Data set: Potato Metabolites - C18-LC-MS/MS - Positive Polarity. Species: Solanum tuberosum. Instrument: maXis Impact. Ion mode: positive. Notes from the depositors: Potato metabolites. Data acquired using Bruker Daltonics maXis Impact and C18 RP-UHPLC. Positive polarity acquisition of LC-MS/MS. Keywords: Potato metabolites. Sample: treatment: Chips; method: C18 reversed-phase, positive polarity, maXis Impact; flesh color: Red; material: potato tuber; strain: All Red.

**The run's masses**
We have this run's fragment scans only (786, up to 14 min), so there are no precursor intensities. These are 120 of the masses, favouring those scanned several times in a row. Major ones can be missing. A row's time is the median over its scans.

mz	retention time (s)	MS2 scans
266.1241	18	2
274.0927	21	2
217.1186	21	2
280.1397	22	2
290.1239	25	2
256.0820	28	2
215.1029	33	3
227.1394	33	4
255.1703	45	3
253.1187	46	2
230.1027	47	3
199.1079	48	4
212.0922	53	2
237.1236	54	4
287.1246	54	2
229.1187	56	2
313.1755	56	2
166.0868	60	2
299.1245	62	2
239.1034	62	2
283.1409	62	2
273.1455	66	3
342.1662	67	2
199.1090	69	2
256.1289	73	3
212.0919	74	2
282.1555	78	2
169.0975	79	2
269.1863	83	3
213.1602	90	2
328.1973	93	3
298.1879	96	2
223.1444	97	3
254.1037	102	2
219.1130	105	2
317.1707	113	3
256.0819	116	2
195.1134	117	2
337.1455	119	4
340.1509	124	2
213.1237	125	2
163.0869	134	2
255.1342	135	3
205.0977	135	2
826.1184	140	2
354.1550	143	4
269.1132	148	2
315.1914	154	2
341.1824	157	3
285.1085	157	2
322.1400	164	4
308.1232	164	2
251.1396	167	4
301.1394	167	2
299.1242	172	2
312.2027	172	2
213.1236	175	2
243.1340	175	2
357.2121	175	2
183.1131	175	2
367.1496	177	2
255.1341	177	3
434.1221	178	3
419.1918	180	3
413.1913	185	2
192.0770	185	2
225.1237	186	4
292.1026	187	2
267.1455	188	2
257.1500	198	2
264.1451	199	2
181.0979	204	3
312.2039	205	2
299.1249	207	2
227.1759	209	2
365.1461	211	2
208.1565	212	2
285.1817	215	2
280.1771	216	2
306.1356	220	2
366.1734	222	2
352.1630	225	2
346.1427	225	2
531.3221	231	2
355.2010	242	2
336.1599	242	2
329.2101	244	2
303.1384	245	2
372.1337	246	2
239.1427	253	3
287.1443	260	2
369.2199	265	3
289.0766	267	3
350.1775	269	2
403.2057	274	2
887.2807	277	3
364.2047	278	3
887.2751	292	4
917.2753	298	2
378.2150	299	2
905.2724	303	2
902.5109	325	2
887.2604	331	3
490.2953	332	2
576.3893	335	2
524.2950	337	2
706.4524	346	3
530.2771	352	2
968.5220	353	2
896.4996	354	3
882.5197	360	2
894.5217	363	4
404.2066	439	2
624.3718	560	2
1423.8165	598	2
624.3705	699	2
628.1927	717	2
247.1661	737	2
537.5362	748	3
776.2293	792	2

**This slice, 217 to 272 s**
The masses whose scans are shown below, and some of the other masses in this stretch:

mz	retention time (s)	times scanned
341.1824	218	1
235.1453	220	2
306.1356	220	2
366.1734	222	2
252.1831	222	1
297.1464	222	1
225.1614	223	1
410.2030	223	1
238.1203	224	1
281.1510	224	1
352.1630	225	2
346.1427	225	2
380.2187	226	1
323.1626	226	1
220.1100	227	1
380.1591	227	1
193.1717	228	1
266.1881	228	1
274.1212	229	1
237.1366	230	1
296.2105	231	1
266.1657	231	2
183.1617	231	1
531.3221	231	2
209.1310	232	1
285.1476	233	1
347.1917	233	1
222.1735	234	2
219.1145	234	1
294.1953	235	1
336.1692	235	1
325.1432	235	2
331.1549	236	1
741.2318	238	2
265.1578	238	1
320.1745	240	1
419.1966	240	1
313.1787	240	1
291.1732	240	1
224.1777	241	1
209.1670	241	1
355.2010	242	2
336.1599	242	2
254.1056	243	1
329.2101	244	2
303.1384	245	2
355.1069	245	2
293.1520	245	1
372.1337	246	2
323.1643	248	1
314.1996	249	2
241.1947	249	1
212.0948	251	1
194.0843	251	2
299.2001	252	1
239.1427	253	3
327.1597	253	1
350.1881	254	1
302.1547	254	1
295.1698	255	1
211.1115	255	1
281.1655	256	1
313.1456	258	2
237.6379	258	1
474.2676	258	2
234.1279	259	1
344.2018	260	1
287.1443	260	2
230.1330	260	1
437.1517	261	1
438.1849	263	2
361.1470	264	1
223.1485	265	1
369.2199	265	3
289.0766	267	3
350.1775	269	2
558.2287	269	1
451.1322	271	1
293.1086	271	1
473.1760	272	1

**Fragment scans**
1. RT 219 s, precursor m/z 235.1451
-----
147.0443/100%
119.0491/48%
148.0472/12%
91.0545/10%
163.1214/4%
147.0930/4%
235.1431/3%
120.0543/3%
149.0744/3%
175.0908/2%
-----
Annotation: Tentative: Coumaroyl putrescin (C13H18N2O2, [M+H]+), NCCCCNC(=O)C=Cc1ccc(O)cc1, or a close isomer.
Annotated peaks:
  235.1431 = precursor
  147.0443 = C9H7O2+
  119.0491 = C8H7O+
  91.0545 = C7H7+

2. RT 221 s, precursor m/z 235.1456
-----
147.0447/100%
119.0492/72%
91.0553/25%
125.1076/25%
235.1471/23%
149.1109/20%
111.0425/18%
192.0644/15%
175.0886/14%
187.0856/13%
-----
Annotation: [M+H]+ of C13H18N2O2; best candidate, uncertain: Coumaroyl putrescin, NCCCCNC(=O)C=Cc1ccc(O)cc1. Estimated probability 0.54. Likely class: Cinnamic acids and derivatives. This scan alone may not settle the call.
Annotated peaks:
  187.0856 = C11H11N2O+
  147.0447 = C9H7O2+
  125.1076 = C7H13N2+
  119.0492 = C8H7O+
  91.0553 = C7H7+
Ranked candidates for C13H18N2O2 [M+H]+:
  Coumaroyl putrescin, NCCCCNC(=O)C=Cc1ccc(O)cc1 0.54
  none of these 0.46

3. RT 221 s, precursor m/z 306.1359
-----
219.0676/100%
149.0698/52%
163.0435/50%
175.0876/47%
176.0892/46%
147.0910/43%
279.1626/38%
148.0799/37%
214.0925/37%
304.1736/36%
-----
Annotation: Best ion formula, uncertain: C16H20NO5+. This scan alone may not settle the call. Some main peaks are unassigned, so the spectrum may be mixed.

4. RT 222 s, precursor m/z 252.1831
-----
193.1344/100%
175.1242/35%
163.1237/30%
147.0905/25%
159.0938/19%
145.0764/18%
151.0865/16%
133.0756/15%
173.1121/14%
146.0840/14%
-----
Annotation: Likely formula C12H21N5O ([M+H]+, ion C12H22N5O+). Estimated probability 0.85.
Annotated peaks:
  193.1344 = C11H17N2O+
  175.1242 = C11H15N2+
  163.1237 = C10H15N2+
  151.0865 = C8H11N2O+
  147.0905 = C9H11N2+
  146.0840 = C9H10N2+•
  145.0764 = C9H9N2+
  133.0756 = C8H9N2+

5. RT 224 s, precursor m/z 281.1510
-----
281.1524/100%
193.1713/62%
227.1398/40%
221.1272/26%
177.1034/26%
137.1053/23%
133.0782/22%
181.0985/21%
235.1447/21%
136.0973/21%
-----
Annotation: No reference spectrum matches. Tentative formulas, best first: C14H21N2O4+, score 0.51. Top candidate: [M+H]+ of C14H20N2O4. Assuming C14H21N2O4+: peaks explained: 235.1447 C13H19N2O2+, 227.1398 C11H19N2O3+, 221.1272 C12H17N2O2+, 193.1713 C12H21N2+, 177.1034 C10H13N2O+, 136.0973 C5H14NO3+. Neutral losses: CH2O2 to 235.1447.

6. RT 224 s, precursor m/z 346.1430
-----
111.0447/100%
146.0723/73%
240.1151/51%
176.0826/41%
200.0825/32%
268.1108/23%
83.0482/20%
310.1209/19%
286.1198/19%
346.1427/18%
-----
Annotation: Likely formula C17H19N3O5 ([M+H]+, ion C17H20N3O5+). Estimated probability 0.87.
Annotated peaks:
  346.1427 = precursor
  240.1151 = C16H16O2+•
  200.0825 = C11H10N3O+
  176.0826 = C9H10N3O+
  111.0447 = C6H7O2+
  83.0482 = C5H7O+

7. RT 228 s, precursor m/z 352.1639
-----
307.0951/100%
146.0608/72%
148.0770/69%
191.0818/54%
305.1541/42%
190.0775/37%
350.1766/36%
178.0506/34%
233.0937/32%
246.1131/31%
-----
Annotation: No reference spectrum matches. No formula scored well.

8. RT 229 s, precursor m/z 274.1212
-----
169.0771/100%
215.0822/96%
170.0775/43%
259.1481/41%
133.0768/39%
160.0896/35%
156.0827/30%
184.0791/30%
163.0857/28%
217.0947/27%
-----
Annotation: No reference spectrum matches. No formula scored well.

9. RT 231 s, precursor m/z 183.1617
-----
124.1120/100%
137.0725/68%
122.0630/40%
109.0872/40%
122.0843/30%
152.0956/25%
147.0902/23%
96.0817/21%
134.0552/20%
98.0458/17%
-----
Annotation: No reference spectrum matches. No formula scored well. Low-mass fragments fit 124.1120 C8H14N+, 96.0817 C6H10N+.

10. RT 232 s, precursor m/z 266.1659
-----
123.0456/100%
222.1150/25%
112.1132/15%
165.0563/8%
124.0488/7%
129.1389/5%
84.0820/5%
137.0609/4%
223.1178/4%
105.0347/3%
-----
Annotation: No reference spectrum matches. No formula scored well. Low-mass fragments fit 129.1389 C7H17N2+, 112.1132 C7H14N+.

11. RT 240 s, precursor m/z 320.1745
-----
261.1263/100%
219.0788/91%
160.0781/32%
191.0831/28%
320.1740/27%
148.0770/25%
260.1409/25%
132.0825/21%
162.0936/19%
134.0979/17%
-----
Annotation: Probably not a sample metabolite as such: calcium adduct ion, CaC14H29N2O2Na+. Estimated probability 0.53.

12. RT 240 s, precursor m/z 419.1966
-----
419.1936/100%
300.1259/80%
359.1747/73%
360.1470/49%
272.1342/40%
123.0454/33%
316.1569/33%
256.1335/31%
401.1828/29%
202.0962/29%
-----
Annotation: Best ion formula, uncertain: C25H27N2O4+. Estimated probability 0.57.
Annotated peaks:
  419.1936 = precursor
  401.1828 = C25H25N2O3+
  360.1470 = C22H20N2O3+•
  359.1747 = C23H23N2O2+
  316.1569 = C21H20N2O+•
  300.1259 = C20H16N2O+•
  256.1335 = C16H18NO2+

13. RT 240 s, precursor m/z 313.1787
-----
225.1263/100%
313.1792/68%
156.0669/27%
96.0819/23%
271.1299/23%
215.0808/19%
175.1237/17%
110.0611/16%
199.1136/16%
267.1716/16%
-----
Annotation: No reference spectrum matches. No formula scored well. Neutral losses: CH2O2 to 267.1716. Low-mass fragments fit 110.0611 C6H8NO+, 96.0819 C6H10N+.

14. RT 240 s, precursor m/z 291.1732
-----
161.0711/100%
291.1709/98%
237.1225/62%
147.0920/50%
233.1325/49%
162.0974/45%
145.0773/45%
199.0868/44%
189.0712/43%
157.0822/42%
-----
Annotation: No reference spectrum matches. No formula scored well.

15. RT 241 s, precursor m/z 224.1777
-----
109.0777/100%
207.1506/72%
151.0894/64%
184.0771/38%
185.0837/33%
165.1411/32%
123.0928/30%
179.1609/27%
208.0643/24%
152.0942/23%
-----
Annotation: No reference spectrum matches. No formula scored well. Neutral losses: NH3 to 207.1506. Low-mass fragments fit 123.0928 C7H11N2+.

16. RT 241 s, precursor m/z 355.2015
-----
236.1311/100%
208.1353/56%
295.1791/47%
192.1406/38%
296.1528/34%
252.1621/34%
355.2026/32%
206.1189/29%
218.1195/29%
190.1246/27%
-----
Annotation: Best ion formula, uncertain: C21H27N2O3+. Estimated probability 0.88.
Annotated peaks:
  355.2026 = precursor
  296.1528 = C18H20N2O2+•
  295.1791 = C19H23N2O+
  252.1621 = C17H20N2+•
  236.1311 = C16H16N2+•
  206.1189 = C12H16NO2+

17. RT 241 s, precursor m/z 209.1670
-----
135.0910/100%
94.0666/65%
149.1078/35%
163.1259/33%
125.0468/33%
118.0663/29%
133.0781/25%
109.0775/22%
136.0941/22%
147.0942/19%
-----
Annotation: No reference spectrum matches. No formula scored well. Neutral losses: C2H6O to 163.1259.

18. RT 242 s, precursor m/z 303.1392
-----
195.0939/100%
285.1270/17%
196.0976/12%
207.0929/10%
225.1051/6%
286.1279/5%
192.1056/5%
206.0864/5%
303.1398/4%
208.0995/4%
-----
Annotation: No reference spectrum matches. Tentative formulas, best first: C13H23N2O4S+, score 0.10. Neutral losses: H2O to 285.1270.

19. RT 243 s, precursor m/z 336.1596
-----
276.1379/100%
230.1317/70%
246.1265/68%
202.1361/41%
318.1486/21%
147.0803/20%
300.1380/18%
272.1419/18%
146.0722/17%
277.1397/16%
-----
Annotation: Formula only (level 4): C21H21NO3, [M+H]+.
Annotated peaks:
  318.1486 = C21H20NO2+
  300.1380 = C21H18NO+
  276.1379 = C19H18NO+
  272.1419 = C20H18N+
  246.1265 = C18H16N+
  230.1317 = C15H18O2+•
  202.1361 = C14H18O+•
  147.0803 = C10H11O+
  146.0722 = C10H10O+•

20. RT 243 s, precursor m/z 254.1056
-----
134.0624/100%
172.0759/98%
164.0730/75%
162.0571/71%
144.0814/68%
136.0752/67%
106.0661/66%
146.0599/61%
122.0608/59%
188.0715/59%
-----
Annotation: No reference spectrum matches. No formula scored well. Low-mass fragments fit 144.0814 C10H10N+, 122.0608 C7H8NO+, 106.0661 C7H8N+.

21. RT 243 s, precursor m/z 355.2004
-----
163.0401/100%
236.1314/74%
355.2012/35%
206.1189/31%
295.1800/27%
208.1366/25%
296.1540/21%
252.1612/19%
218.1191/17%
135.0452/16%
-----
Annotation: Best ion formula, uncertain: C21H27N2O3+. Estimated probability 0.58.
Annotated peaks:
  355.2012 = precursor
  296.1540 = C18H20N2O2+•
  295.1800 = C19H23N2O+
  236.1314 = C16H16N2+•
  218.1191 = C13H16NO2+
  206.1189 = C12H16NO2+
  163.0401 = C9H7O3+
  135.0452 = C8H7O2+

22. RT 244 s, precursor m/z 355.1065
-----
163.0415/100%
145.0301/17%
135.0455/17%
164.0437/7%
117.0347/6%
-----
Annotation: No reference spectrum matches. Tentative formulas, best first: C14H19N4O5S+, score 0.14.

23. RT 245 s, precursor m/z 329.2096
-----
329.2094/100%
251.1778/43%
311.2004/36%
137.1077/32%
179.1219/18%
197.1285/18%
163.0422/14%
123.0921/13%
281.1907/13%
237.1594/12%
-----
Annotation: Best ion formula, uncertain: C21H29O3+.

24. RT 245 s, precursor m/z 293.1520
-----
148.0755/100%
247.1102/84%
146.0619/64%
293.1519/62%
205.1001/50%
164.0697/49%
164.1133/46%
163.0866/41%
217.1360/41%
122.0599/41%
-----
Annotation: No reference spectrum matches. No formula scored well. Neutral losses: C2H6O to 247.1102.

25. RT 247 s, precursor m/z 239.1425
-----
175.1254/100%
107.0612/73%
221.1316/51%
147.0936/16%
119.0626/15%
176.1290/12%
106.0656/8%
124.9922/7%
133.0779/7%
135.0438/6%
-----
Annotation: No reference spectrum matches. Tentative formulas, best first: C9H23N2O3S+, score 0.51; C10H24O4P+, score 0.25. Top candidate: [M+H]+ of C9H22N2O3S. Assuming C9H23N2O3S+: peaks explained: 221.1316 C9H21N2O2S+, 175.1254 C8H19N2S+, 119.0626 C4H11N2S+, 107.0612 C6H7N2+, 106.0656 C7H8N+. Neutral losses: H2O to 221.1316, CH2O2 + H2O to 175.1254.

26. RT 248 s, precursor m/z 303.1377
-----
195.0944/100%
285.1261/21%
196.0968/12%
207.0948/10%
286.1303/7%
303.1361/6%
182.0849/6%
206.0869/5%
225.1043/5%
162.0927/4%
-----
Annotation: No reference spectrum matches. Tentative formulas, best first: C13H23N2O4S+, score 0.60. Top candidate: [M+H]+ of C13H22N2O4S. Assuming C13H23N2O4S+: assigned product ions: 285.1261 C13H21N2O3S+, 225.1043 C11H17N2OS+, 207.0948 C11H15N2S+, 195.0944 C10H15N2S+, 182.0849 C6H16NO3S+. Neutral losses: H2O to 285.1261.

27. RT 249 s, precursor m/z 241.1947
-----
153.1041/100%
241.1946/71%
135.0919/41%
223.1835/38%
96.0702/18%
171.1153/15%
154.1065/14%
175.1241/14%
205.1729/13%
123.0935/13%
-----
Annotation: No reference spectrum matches. No formula scored well. Neutral losses: H2O to 223.1835, 2 H2O to 205.1729.

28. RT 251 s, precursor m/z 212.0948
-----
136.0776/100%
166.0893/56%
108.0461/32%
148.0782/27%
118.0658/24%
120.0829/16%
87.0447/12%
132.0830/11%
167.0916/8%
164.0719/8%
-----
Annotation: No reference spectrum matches. No formula scored well. Neutral losses: CH2O2 to 166.0893, CH2O2 + H2O to 148.0782. Low-mass fragments fit 118.0658 C8H8N+.

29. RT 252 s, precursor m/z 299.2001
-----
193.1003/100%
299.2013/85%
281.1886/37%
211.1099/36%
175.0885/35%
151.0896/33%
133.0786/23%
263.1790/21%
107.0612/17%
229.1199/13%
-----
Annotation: Best ion formula, uncertain: C20H27O2+. This scan alone may not settle the call. Some main peaks are unassigned, so the spectrum may be mixed.

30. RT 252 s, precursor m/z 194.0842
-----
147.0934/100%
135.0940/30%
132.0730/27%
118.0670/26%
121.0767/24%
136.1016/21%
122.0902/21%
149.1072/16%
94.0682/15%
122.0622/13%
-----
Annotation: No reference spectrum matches. No formula scored well.

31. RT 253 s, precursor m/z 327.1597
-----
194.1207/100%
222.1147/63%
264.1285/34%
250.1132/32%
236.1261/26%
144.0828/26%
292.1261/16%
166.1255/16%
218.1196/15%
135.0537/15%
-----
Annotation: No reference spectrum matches. No formula scored well.

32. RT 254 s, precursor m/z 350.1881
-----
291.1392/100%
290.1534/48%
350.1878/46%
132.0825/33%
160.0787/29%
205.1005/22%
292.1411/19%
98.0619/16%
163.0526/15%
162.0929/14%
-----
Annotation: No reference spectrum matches. No formula scored well.

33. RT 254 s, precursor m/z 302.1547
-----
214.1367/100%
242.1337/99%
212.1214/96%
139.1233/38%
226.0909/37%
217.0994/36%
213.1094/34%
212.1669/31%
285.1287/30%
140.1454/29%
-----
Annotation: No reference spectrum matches. Tentative formulas, best first: C13H24N3O3S+, score 0.23. Neutral losses: NH3 to 285.1287, C2H4O2 to 242.1337. Low-mass fragments fit 139.1233 C8H15N2+.

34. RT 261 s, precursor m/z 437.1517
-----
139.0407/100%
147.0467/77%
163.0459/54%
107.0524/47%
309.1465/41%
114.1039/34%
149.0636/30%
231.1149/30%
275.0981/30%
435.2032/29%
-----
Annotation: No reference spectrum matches. No formula scored well. Neutral losses: C6H10O5 to 275.0981.

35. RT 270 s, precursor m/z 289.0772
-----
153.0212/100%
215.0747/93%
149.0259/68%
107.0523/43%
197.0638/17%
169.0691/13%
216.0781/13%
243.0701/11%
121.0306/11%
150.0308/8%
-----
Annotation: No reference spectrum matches. Tentative formulas, best first: C11H18N2O3PS+, score 0.15. Neutral losses: CH2O2 to 243.0701.

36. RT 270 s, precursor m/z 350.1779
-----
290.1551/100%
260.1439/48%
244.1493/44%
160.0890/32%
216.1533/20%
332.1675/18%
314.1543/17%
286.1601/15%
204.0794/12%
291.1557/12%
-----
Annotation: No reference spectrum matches. Tentative formulas, best first: C19H28NO3S+, score 0.57. Top candidate: [M+H]+ of C19H27NO3S. Assuming C19H28NO3S+: fragment formulas: 332.1675 C19H26NO2S+, 290.1551 C17H24NOS+, 260.1439 C19H18N+. Neutral losses: H2O to 332.1675, C2H4O2 to 290.1551, CH2O2 + H2O to 286.1601.

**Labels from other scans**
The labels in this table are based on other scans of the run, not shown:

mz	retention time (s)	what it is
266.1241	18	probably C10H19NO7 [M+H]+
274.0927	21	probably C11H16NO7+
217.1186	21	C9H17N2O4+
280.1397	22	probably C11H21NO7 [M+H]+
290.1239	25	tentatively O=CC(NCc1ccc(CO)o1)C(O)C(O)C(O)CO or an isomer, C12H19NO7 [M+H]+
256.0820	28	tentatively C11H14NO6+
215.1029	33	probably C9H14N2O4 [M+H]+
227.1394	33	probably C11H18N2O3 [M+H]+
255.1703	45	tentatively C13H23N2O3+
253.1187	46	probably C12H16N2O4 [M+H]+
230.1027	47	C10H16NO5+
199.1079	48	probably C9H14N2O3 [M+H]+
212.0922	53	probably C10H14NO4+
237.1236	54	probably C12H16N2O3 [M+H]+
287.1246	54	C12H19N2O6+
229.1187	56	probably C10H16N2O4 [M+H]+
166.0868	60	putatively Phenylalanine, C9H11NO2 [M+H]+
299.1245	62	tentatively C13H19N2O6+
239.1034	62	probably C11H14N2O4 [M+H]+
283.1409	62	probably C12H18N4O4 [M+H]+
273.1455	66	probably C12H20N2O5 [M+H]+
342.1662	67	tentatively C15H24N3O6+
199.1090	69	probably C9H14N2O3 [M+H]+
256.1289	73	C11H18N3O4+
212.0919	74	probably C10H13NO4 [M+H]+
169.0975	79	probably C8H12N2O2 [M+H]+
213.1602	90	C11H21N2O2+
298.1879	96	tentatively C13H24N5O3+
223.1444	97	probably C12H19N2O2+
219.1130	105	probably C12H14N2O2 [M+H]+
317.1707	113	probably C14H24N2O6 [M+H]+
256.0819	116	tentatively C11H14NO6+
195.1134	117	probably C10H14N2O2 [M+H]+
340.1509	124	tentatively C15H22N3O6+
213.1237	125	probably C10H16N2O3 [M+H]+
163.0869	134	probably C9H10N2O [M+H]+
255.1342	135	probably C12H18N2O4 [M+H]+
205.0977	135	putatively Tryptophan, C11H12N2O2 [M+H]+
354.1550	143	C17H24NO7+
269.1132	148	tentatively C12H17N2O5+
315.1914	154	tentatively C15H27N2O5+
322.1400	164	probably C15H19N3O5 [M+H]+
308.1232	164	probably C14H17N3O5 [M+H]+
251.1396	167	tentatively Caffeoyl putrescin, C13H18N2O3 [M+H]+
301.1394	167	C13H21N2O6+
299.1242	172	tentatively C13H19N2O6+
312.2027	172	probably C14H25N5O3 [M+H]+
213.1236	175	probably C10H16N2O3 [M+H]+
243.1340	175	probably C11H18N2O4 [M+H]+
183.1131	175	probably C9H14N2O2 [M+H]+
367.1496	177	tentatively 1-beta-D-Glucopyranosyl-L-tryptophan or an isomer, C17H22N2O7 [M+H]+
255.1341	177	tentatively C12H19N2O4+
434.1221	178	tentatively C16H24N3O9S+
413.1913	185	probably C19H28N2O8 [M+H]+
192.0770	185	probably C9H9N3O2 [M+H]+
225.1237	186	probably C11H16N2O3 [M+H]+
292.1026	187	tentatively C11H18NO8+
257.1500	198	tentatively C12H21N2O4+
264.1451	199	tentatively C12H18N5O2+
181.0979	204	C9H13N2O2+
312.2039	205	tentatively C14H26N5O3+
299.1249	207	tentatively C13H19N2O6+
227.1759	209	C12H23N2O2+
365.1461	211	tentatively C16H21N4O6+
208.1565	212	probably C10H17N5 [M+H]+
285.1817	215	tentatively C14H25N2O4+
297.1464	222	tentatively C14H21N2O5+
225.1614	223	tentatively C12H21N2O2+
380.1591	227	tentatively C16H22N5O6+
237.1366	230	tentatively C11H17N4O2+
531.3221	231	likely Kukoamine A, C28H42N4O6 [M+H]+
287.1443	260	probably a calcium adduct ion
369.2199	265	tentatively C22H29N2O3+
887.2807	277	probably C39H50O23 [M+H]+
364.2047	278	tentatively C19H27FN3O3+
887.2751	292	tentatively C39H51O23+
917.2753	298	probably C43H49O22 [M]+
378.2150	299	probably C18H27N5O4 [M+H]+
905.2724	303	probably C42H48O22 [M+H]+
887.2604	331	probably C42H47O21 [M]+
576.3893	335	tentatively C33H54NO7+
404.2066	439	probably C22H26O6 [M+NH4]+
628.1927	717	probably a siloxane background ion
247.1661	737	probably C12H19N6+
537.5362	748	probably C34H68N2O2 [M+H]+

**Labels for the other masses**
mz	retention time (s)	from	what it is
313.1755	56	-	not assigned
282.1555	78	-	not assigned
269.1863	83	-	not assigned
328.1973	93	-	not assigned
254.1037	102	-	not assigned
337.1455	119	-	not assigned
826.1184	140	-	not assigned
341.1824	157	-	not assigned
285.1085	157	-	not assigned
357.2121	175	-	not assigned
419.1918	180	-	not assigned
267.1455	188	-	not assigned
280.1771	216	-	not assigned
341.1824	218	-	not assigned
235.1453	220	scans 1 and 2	tentatively Coumaroyl putrescin or an isomer, C13H18N2O2 [M+H]+
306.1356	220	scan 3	tentatively C16H20NO5+ (the spectrum may be mixed)
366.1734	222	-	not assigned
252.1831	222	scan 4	probably C12H21N5O [M+H]+
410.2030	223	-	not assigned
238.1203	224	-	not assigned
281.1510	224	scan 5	not assigned
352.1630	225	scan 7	not assigned
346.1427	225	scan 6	probably C17H19N3O5 [M+H]+
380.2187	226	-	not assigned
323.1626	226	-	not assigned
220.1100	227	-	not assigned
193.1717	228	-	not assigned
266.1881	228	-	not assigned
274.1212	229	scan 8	not assigned
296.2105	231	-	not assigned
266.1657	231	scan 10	not assigned
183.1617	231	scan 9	not assigned
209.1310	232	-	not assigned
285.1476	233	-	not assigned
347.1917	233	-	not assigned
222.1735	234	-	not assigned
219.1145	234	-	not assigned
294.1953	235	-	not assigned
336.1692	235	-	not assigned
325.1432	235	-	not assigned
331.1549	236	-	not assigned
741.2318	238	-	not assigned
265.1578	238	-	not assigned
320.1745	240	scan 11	probably a calcium adduct ion
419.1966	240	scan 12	tentatively C25H27N2O4+
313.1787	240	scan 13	not assigned
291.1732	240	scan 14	not assigned
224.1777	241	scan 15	not assigned
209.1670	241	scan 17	not assigned
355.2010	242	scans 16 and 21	tentatively C21H27N2O3+
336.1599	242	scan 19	probably C21H21NO3 [M+H]+
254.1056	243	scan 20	not assigned
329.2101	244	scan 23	tentatively C21H29O3+
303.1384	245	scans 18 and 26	not assigned
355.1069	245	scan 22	not assigned
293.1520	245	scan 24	not assigned
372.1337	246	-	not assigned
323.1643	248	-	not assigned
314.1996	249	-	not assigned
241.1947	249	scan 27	not assigned
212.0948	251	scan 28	not assigned
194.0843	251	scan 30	not assigned
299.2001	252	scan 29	tentatively C20H27O2+ (the spectrum may be mixed)
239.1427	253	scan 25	not assigned
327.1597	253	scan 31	not assigned
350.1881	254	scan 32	not assigned
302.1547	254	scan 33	not assigned
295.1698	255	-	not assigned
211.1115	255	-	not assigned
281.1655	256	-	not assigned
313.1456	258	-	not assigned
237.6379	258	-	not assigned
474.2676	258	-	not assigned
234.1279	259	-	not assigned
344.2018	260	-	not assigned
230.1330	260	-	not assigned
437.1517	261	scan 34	not assigned
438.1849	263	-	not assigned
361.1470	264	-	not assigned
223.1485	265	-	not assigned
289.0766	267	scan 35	not assigned
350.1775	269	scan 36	not assigned
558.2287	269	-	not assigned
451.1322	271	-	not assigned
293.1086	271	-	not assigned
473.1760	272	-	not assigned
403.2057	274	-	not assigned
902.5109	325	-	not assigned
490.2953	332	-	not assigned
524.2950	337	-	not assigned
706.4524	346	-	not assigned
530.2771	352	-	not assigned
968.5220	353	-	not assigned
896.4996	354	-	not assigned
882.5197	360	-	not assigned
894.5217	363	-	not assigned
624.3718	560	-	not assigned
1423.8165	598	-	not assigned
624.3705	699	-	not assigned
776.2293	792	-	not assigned